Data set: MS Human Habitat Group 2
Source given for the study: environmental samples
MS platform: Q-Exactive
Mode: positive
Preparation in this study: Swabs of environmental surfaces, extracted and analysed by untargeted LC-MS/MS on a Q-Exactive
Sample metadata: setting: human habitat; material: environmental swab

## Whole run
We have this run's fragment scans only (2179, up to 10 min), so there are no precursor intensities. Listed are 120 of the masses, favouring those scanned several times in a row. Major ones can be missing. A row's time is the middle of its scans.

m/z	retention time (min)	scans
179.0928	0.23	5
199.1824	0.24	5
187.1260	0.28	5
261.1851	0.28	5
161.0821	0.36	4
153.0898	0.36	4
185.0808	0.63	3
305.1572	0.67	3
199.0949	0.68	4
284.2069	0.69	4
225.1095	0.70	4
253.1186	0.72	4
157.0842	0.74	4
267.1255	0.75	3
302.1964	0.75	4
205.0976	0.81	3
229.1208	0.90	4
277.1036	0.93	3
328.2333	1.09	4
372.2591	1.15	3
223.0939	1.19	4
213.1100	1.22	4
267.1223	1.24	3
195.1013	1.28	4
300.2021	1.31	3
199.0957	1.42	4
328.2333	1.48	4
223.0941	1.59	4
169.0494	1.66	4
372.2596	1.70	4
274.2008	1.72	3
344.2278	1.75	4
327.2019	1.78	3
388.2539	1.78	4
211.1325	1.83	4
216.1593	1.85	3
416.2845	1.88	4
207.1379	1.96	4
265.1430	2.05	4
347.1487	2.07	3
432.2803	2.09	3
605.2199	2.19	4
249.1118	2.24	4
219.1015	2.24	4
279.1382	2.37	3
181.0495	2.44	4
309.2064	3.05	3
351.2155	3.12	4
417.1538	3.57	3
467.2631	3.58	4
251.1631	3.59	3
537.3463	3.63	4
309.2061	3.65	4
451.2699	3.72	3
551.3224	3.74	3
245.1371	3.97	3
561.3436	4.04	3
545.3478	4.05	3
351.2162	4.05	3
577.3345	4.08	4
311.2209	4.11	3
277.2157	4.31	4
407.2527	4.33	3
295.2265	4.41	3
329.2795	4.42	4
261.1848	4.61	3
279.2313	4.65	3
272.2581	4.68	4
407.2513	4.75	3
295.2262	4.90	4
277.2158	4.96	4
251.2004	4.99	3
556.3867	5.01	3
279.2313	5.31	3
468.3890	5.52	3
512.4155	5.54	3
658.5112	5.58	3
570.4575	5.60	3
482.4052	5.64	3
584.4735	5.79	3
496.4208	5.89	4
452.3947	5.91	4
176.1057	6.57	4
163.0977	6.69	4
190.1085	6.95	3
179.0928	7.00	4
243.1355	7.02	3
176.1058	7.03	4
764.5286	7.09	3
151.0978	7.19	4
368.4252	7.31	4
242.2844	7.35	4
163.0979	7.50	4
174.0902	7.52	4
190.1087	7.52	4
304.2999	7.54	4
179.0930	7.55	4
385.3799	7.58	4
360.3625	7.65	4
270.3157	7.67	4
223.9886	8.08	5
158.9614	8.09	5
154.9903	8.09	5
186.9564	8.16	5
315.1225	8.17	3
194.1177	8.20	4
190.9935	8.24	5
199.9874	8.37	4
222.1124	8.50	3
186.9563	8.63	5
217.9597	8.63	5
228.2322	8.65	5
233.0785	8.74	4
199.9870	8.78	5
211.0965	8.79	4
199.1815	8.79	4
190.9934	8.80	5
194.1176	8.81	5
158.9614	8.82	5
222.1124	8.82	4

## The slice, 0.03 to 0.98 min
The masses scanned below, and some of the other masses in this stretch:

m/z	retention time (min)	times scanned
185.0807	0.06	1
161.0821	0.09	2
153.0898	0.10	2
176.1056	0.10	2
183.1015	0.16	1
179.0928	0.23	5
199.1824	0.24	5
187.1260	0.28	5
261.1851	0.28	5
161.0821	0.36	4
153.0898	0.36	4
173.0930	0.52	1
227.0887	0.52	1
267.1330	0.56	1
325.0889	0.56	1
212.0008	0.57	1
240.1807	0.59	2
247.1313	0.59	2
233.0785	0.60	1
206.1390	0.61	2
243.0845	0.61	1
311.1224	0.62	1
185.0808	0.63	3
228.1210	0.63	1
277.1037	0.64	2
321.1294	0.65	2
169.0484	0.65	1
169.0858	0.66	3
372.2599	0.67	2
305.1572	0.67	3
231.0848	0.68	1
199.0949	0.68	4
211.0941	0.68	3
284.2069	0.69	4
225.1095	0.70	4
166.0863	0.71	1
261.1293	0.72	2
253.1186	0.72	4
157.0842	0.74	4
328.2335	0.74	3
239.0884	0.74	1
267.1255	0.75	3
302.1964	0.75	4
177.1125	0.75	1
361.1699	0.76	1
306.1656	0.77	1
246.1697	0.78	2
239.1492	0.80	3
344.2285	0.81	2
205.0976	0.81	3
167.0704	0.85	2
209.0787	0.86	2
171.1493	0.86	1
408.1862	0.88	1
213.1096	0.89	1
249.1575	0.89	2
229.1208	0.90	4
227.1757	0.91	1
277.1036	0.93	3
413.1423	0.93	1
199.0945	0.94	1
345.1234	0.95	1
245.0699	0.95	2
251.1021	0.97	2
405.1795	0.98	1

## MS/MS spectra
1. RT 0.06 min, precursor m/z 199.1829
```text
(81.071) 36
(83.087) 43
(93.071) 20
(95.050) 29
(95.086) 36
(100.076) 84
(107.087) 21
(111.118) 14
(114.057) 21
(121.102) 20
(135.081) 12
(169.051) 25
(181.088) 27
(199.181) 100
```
Small ions: 111.118 C8H15+, 100.076 C5H10NO+, 95.086 C7H11+, 81.071 C6H9+.

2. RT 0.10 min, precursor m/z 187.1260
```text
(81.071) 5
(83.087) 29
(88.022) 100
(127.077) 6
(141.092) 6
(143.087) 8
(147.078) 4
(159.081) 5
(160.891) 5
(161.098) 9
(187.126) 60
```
[M+H]+ of C9H18N2S; best candidate, uncertain: 3-cyclohexyl-1,1-dimethylthiourea, CN(C)C(=S)NC1CCCCC1.
Possible structures for C9H18N2S [M+H]+ (probability):
3-cyclohexyl-1,1-dimethylthiourea, CN(C)C(=S)NC1CCCCC1 (0.63)
none of these (0.37)
Fragment ions:
88.022 = C3H6NS+ loss of C6H13N
187.126 = precursor

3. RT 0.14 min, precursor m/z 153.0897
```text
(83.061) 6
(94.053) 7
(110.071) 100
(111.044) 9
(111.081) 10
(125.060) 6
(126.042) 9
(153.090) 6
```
C9H13O2+; most likely C9H12O2 as [M+H]+. No structure assigned.

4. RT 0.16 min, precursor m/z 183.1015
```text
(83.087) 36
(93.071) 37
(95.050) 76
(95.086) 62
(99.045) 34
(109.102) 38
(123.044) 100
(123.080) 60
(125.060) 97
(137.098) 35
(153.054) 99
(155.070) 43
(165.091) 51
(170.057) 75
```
C10H15O3+; most likely C10H14O3 as [M+H]+. No structure assigned.
Fragment ions:
95.050 = C6H7O+ loss of C4H8O2
95.086 = C7H11+ loss of C3H4O3
109.102 = C8H13+ loss of C2H2O3
123.044 = C7H7O2+ loss of C3H8O
125.060 = C7H9O2+ loss of C3H6O
153.054 = C8H9O3+ loss of C2H6
155.070 = C8H11O3+ loss of C2H4
165.091 = C10H13O2+ loss of H2O

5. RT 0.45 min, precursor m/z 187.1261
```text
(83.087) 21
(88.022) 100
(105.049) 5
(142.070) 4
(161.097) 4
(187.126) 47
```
Likely 3-cyclohexyl-1,1-dimethylthiourea, CN(C)C(=S)NC1CCCCC1 (C9H18N2S, [M+H]+).
Possible structures for C9H18N2S [M+H]+ (probability):
3-cyclohexyl-1,1-dimethylthiourea, CN(C)C(=S)NC1CCCCC1 (0.75)
none of these (0.25)
Fragment ions:
88.022 = C3H6NS+ loss of C6H13N
105.049 = C3H9N2S+ loss of C6H10
142.070 = C7H12NS+ loss of C2H7N
187.126 = precursor

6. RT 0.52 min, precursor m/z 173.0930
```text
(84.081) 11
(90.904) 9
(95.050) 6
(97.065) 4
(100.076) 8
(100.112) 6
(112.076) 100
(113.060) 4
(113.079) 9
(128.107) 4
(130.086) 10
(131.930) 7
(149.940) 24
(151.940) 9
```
C7H13N2O3+; most likely C7H12N2O3 as [M+H]+. No structure assigned.
Fragment ions:
84.081 = C5H10N+ loss of C2H3NO3
95.050 = C6H7O+ loss of CH6N2O2
97.065 = C6H9O+ loss of CH4N2O2
100.076 = C5H10NO+ loss of C2H3NO2
112.076 = C6H10NO+ loss of CH3NO2
113.060 = C6H9O2+ loss of CH4N2O
130.086 = C6H12NO2+ loss of HNCO

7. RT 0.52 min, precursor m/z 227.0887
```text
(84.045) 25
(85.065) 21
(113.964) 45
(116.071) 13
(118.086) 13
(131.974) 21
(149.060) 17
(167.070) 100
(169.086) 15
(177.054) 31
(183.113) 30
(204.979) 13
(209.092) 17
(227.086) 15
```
C11H15O5+; most likely C11H14O5 as [M+H]+. No structure assigned.

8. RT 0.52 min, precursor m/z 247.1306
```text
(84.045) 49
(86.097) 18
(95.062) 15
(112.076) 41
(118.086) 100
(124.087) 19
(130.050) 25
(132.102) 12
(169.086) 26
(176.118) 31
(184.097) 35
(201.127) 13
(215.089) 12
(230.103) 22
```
Precursor loses CH2O2 to 201.127. Small ions: 132.102 C6H14NO2+, 130.050 C5H8NO3+, 124.087 C6H10N3+, 118.086 C5H12NO2+, 112.076 C6H10NO+, 86.097 C5H12N+, 84.045 C4H6NO+.

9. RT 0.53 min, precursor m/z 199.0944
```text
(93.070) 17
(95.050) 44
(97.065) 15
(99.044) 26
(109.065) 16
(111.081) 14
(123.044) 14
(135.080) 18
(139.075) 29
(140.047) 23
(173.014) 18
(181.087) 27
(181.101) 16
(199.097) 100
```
Small ions: 123.044 C7H7O2+.

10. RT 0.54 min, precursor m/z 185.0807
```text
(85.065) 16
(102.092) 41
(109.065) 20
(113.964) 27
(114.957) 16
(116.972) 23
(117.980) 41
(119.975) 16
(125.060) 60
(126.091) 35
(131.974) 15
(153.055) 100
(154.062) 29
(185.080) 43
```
Ion formula C9H13O4+; adduct and structure open. This scan alone may not settle the call.
Possible structures for C9H12O4 [M+H]+ (probability):
3,4,5-Trimethoxyphenol, COc1cc(O)cc(OC)c1OC (0.23)
2,4,5-trimethoxyphenol, COc1cc(OC)c(OC)cc1O (0.03)
none of these (0.74)
Fragment ions:
85.065 = C5H9O+
109.065 = C7H9O+ loss of C2H4O3
125.060 = C7H9O2+ loss of C2H4O2
153.055 = C8H9O3+ loss of CH4O
154.062 = C8H10O3+•
185.080 = precursor

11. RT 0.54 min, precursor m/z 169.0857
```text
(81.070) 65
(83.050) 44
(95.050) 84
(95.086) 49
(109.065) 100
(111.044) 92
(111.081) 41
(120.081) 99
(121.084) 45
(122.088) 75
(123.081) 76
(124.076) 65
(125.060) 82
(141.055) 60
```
Precursor loses C2H4 to 141.055, C2H4O2 to 109.065, C2H2O3 to 95.086. Small ions: 141.055 C7H9O3+, 125.060 C7H9O2+, 124.076 C7H10NO+, 120.081 C8H10N+, 111.081 C7H11O+, 111.044 C6H7O2+, 109.065 C7H9O+, 95.086 C7H11+, 95.050 C6H7O+, 83.050 C5H7O+, 81.070 C6H9+.

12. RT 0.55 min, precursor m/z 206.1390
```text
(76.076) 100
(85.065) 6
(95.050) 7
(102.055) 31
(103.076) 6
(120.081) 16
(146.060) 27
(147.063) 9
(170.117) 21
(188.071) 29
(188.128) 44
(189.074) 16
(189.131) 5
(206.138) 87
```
[M+H]+ of C9H19NO4. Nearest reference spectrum Dexpanthenol, C(O)C(C)(C)C(O)C(=O)NCCCO; the fit is partial, so an isomer is as likely. (Lipids and lipid-like molecules / Fatty Acyls).
Fragment ions:
76.076 = C3H10NO+
85.065 = C5H9O+
95.050 = C6H7O+
102.055 = C4H8NO2+
103.076 = C5H11O2+
170.117 = C9H16NO2+ loss of 2 H2O
188.128 = C9H18NO3+ loss of H2O
206.138 = precursor

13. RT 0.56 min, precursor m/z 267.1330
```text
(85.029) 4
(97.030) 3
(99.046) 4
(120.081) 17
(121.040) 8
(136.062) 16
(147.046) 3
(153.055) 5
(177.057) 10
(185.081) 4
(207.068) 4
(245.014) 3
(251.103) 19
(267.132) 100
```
Small ions: 153.055 C8H9O3+, 136.062 C5H6N5+, 120.081 C8H10N+, 85.029 C4H5O2+.

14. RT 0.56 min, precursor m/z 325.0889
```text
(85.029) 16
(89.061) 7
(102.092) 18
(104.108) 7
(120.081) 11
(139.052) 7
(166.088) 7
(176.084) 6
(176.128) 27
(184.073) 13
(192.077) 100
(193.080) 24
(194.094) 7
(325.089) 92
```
Small ions: 120.081 C8H10N+, 102.092 C5H12NO+, 85.029 C4H5O2+.

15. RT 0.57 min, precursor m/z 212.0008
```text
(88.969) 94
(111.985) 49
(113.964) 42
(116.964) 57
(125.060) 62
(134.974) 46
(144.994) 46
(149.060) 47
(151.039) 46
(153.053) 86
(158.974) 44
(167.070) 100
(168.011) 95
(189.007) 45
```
Probably not a sample metabolite as such: iron adduct ion, FeC7H10NO3+. This scan alone may not settle the call.

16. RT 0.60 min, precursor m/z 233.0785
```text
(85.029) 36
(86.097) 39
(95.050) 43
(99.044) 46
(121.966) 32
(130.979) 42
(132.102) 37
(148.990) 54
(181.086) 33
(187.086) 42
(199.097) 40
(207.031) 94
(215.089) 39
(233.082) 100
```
Small ions: 99.044 C5H7O2+, 95.050 C6H7O+, 86.097 C5H12N+, 85.029 C4H5O2+.

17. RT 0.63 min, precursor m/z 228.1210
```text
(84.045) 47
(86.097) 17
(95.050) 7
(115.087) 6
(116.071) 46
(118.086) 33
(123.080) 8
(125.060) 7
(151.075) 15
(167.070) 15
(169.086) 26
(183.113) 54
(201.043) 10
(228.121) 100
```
Appears at about the same time as scan 12, and the two masses fit one molecule, C9H19NO4, as [M+H]+ there and [M+Na]+ here. The ion is then C9H19NNaO4+.
Fragment ions:
84.045 = C4H6NO+
86.097 = C5H12N+
116.071 = C5H10NO2+
118.086 = C5H12NO2+
125.060 = C7H9O2+
151.075 = C9H11O2+
169.086 = C9H13O3+
228.121 = precursor

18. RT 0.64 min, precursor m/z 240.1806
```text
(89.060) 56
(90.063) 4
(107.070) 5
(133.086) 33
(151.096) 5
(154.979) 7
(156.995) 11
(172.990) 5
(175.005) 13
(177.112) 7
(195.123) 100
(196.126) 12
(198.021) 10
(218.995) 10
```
Likely 3,6,9,12-Tetraoxatetradecan-1-ol, CCOCCOCCOCCOCCO (C10H22O5, [M+NH4]+). Class: Organooxygen compounds.
Possible structures for C10H22O5 [M+NH4]+ (probability):
3,6,9,12-Tetraoxatetradecan-1-ol, CCOCCOCCOCCOCCO (0.71)
none of these (0.29)
Fragment ions:
89.060 = C4H9O2+
107.070 = C4H11O3+ from *OCCOCCO
151.096 = C6H15O4+ from *OCCOCCOCCO
177.112 = C8H17O4+
195.123 = C8H19O5+ loss of C2H7N

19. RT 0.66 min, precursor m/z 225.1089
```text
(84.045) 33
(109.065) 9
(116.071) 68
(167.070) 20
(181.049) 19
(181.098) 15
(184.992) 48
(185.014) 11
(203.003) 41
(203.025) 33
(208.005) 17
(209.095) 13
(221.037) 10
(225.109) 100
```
Tentative composition C10H18NaO4+. This scan alone may not settle the call. Some main peaks are unassigned, so the spectrum may be mixed.

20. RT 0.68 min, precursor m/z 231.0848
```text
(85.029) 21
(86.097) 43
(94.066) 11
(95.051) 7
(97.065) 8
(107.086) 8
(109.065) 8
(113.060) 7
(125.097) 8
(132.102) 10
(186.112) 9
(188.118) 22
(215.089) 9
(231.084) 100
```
Small ions: 109.065 C7H9O+, 107.086 C8H11+, 94.066 C6H8N+.

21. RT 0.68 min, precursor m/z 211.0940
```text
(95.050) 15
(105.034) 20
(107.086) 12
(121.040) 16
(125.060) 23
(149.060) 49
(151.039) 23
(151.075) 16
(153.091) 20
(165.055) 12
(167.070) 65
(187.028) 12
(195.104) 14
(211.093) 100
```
Tentative composition C9H16NaO4+. This ion alone may not settle the call.

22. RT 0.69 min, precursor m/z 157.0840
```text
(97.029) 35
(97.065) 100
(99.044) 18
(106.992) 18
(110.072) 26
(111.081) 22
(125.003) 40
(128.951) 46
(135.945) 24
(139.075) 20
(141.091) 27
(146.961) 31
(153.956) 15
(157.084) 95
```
Tentative composition C6H14NaO3+. The call may need more than this one scan. Some main peaks are unassigned, so the spectrum may be mixed.

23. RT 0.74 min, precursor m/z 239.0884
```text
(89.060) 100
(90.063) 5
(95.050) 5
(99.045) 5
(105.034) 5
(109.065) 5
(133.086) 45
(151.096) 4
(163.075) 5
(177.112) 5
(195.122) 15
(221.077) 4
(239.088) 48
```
Tentative composition C10H16NaO5+. This ion alone may not settle the call.
Fragment ions:
89.060 = C4H9O2+
95.050 = C6H7O+
99.045 = C5H7O2+
105.034 = C7H5O+
109.065 = C7H9O+
133.086 = C6H13O3+
151.096 = C6H15O4+ loss of C4HNaO
163.075 = C10H11O2+
239.088 = precursor

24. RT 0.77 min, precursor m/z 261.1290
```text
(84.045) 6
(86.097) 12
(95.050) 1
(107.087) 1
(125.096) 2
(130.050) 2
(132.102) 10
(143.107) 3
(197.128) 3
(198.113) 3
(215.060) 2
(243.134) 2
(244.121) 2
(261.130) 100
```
Small ions: 95.050 C6H7O+, 86.097 C5H12N+, 84.045 C4H6NO+.

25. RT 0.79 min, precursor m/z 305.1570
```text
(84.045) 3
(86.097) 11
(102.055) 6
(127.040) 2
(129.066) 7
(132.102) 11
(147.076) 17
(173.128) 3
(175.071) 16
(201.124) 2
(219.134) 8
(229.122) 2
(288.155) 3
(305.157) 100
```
Small ions: 147.076 C5H11N2O3+, 132.102 C6H14NO2+, 129.066 C5H9N2O2+, 102.055 C4H8NO2+, 86.097 C5H12N+, 84.045 C4H6NO+.

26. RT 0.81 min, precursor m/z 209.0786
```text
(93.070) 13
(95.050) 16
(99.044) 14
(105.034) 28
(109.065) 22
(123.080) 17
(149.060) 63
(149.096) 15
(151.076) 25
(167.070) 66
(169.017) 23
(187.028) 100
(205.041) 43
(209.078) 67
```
Ion formula C9H14NaO4+; adduct and structure open. This ion alone may not settle the call.

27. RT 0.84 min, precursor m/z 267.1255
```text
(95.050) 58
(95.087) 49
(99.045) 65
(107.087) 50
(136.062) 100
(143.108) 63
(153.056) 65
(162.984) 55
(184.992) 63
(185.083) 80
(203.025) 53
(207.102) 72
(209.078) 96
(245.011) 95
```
No annotation.

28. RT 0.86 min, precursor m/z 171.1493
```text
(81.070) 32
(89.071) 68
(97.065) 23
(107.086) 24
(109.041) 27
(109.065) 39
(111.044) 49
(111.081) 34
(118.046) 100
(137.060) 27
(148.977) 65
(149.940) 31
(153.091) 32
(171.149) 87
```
Tentative composition C9H19N2O+. The call may need more than this one scan. Some main peaks are unassigned, so the spectrum may be mixed.

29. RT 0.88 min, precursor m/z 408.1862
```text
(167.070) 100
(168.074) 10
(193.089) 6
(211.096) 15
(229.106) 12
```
[M+NH4]+ of C17H26O10; a weak lead is COc1cc(CC(O)CO)cc(OC)c1OC1OC(CO)C(O)C(O)C1O or something close to it.
Fragment ions:
167.070 = C9H11O3+
211.096 = C11H15O4+
229.106 = C11H17O5+

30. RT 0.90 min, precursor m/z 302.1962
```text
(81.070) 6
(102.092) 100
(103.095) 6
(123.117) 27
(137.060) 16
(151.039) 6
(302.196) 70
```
[M+H]+ of C15H27NO5; best candidate, uncertain: CC1(C)CC(OC(=O)CCC(=O)O)CC(C)(C)N1CCO.
Possible structures for C15H27NO5 [M+H]+ (probability):
CC1(C)CC(OC(=O)CCC(=O)O)CC(C)(C)N1CCO (0.64)
CC1(C)CC(O)CC(C)(C)N1CCOC(=O)CCC(=O)O (0.05)
CCON1C(C)(C)CC(OC(=O)CCC(=O)O)CC1(C)C (0.04)
CC(O)N1C(C)(C)CC(OC(=O)CCC(=O)O)CC1(C)C (0.03)
none of these (0.24)
Fragment ions:
81.070 = C6H9+
102.092 = C5H12NO+
123.117 = C9H15+
137.060 = C8H9O2+
151.039 = C8H7O3+
302.196 = precursor

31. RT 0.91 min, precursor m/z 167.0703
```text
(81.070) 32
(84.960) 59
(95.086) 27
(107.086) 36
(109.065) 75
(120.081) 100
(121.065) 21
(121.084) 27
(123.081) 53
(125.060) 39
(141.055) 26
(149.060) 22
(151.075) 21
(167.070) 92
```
Precursor loses H2O to 149.060, C2H2O to 125.060, CH2O2 to 121.065, C3H2O3 to 81.070. Small ions: 141.055 C7H9O3+, 125.060 C7H9O2+, 121.065 C8H9O+, 109.065 C7H9O+, 107.086 C8H11+, 95.086 C7H11+, 81.070 C6H9+.

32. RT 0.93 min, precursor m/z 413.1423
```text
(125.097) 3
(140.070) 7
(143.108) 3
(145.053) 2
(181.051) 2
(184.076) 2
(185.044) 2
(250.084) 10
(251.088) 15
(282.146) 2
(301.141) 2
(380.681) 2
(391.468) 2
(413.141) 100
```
Appears at about the same time as scan 29, and the two masses fit one molecule, C17H26O10, as [M+NH4]+ there and [M+Na]+ here. So this ion is probably C17H26NaO10+.

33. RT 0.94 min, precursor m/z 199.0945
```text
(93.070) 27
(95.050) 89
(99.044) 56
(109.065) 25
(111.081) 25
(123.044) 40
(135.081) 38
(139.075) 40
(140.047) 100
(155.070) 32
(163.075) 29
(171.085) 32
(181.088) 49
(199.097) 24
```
Small ions: 155.070 C8H11O3+, 123.044 C7H7O2+.

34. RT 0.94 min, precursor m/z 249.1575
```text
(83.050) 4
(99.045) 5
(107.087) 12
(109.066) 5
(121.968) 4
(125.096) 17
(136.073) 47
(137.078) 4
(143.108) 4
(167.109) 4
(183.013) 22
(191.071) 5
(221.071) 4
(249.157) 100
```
Tentative composition C12H22N2NaO2+.
Fragment ions:
136.073 = C6H11NNaO+
249.157 = precursor

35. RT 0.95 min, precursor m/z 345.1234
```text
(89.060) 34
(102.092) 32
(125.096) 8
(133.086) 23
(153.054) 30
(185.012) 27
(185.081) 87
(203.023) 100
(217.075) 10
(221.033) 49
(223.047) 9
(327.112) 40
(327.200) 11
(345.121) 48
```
Small ions: 133.086 C6H13O3+, 102.092 C5H12NO+, 89.060 C4H9O2+.

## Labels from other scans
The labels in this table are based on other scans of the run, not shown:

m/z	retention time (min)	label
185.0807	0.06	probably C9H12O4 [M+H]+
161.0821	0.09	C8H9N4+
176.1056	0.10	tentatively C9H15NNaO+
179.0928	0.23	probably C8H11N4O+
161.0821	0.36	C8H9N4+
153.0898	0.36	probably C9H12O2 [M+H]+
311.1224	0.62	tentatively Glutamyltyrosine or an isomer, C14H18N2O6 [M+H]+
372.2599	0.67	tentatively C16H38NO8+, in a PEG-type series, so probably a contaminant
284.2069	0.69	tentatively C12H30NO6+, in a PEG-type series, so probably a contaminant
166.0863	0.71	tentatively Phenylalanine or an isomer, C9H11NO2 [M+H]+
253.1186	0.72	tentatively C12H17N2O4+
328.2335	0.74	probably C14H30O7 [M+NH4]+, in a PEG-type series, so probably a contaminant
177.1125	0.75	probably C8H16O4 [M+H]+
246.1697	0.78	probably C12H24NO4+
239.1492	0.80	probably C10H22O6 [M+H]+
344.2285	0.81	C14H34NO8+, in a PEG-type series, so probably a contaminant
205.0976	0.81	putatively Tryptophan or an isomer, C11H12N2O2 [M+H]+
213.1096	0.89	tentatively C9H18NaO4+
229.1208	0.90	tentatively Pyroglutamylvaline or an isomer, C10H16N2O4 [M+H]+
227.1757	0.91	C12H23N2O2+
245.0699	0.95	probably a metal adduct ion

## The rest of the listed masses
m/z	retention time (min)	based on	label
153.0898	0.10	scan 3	probably C9H12O2 [M+H]+
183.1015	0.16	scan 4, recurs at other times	probably C10H14O3 [M+H]+ (perhaps background, or a peak's tail)
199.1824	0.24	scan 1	unknown
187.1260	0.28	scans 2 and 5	likely 3-cyclohexyl-1,1-dimethylthiourea, C9H18N2S [M+H]+
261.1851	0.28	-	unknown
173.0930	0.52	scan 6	probably C7H12N2O3 [M+H]+
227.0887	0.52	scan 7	probably C11H14O5 [M+H]+
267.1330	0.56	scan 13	unknown
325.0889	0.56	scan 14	unknown
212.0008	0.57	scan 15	probably an iron adduct ion
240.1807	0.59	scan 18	likely 3,6,9,12-Tetraoxatetradecan-1-ol, C10H22O5 [M+NH4]+, usually a lab contaminant
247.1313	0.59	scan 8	unknown
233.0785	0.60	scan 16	unknown
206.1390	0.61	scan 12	tentatively Dexpanthenol or an isomer, C9H19NO4 [M+H]+
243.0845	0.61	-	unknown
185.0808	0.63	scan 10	probably C9H13O4+
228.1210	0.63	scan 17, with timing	probably [M+Na]+ of the molecule that gives 206.1390 (tentatively Dexpanthenol or an isomer)
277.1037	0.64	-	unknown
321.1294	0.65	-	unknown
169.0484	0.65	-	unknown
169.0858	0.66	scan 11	unknown
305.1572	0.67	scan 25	unknown
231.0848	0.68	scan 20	unknown
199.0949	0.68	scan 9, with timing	probably [M+Na]+ of the molecule that gives 177.1125 (C8H16O4)
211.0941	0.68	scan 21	tentatively C9H16NaO4+
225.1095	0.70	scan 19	tentatively C10H18NaO4+ (the spectrum may be mixed)
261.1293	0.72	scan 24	unknown
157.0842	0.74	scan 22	tentatively C6H14NaO3+ (the spectrum may be mixed)
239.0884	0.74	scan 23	tentatively C10H16NaO5+
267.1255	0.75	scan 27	unknown
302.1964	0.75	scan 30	tentatively CC1(C)CC(OC(=O)CCC(=O)O)CC(C)(C)N1CCO, C15H27NO5 [M+H]+, usually a lab contaminant
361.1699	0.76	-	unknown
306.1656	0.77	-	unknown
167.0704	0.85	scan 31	unknown
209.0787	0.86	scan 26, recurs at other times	probably C9H14NaO4+ (perhaps background, or a peak's tail)
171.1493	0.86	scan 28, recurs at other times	tentatively C9H19N2O+ (the spectrum may be mixed) (perhaps background, or a peak's tail)
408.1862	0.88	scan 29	tentatively COc1cc(CC(O)CO)cc(OC)c1OC1OC(CO)C(O)C(O)C1O or an isomer, C17H26O10 [M+NH4]+
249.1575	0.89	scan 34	tentatively C12H22N2NaO2+
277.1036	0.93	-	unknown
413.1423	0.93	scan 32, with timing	probably [M+Na]+ of the molecule that gives 408.1862 (tentatively COc1cc(CC(O)CO)cc(OC)c1OC1OC(CO)C(O)C(O)C1O or an isomer)
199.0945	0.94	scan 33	unknown
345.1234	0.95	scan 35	unknown
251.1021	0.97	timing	probably [M+Na]+ of the molecule that gives 229.1208 (tentatively Pyroglutamylvaline or an isomer)
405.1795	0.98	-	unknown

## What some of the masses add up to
- At 0.61 min, 2 masses probably come from one molecule, tentatively Dexpanthenol or an isomer (C9H19NO4): 206.1390 [M+H]+ and 228.1210 [M+Na]+.
- At 0.75 min, 2 masses probably come from one molecule, C8H16O4: 177.1125 [M+H]+ and 199.0949 [M+Na]+.
- At 0.88 min, 2 masses probably come from one molecule, tentatively COc1cc(CC(O)CO)cc(OC)c1OC1OC(CO)C(O)C(O)C1O or an isomer (C17H26O10): 408.1862 [M+NH4]+ and 413.1423 [M+Na]+.
- At 0.90 min, 2 masses probably come from one molecule, tentatively Pyroglutamylvaline or an isomer (C10H16N2O4): 229.1208 [M+H]+ and 251.1021 [M+Na]+.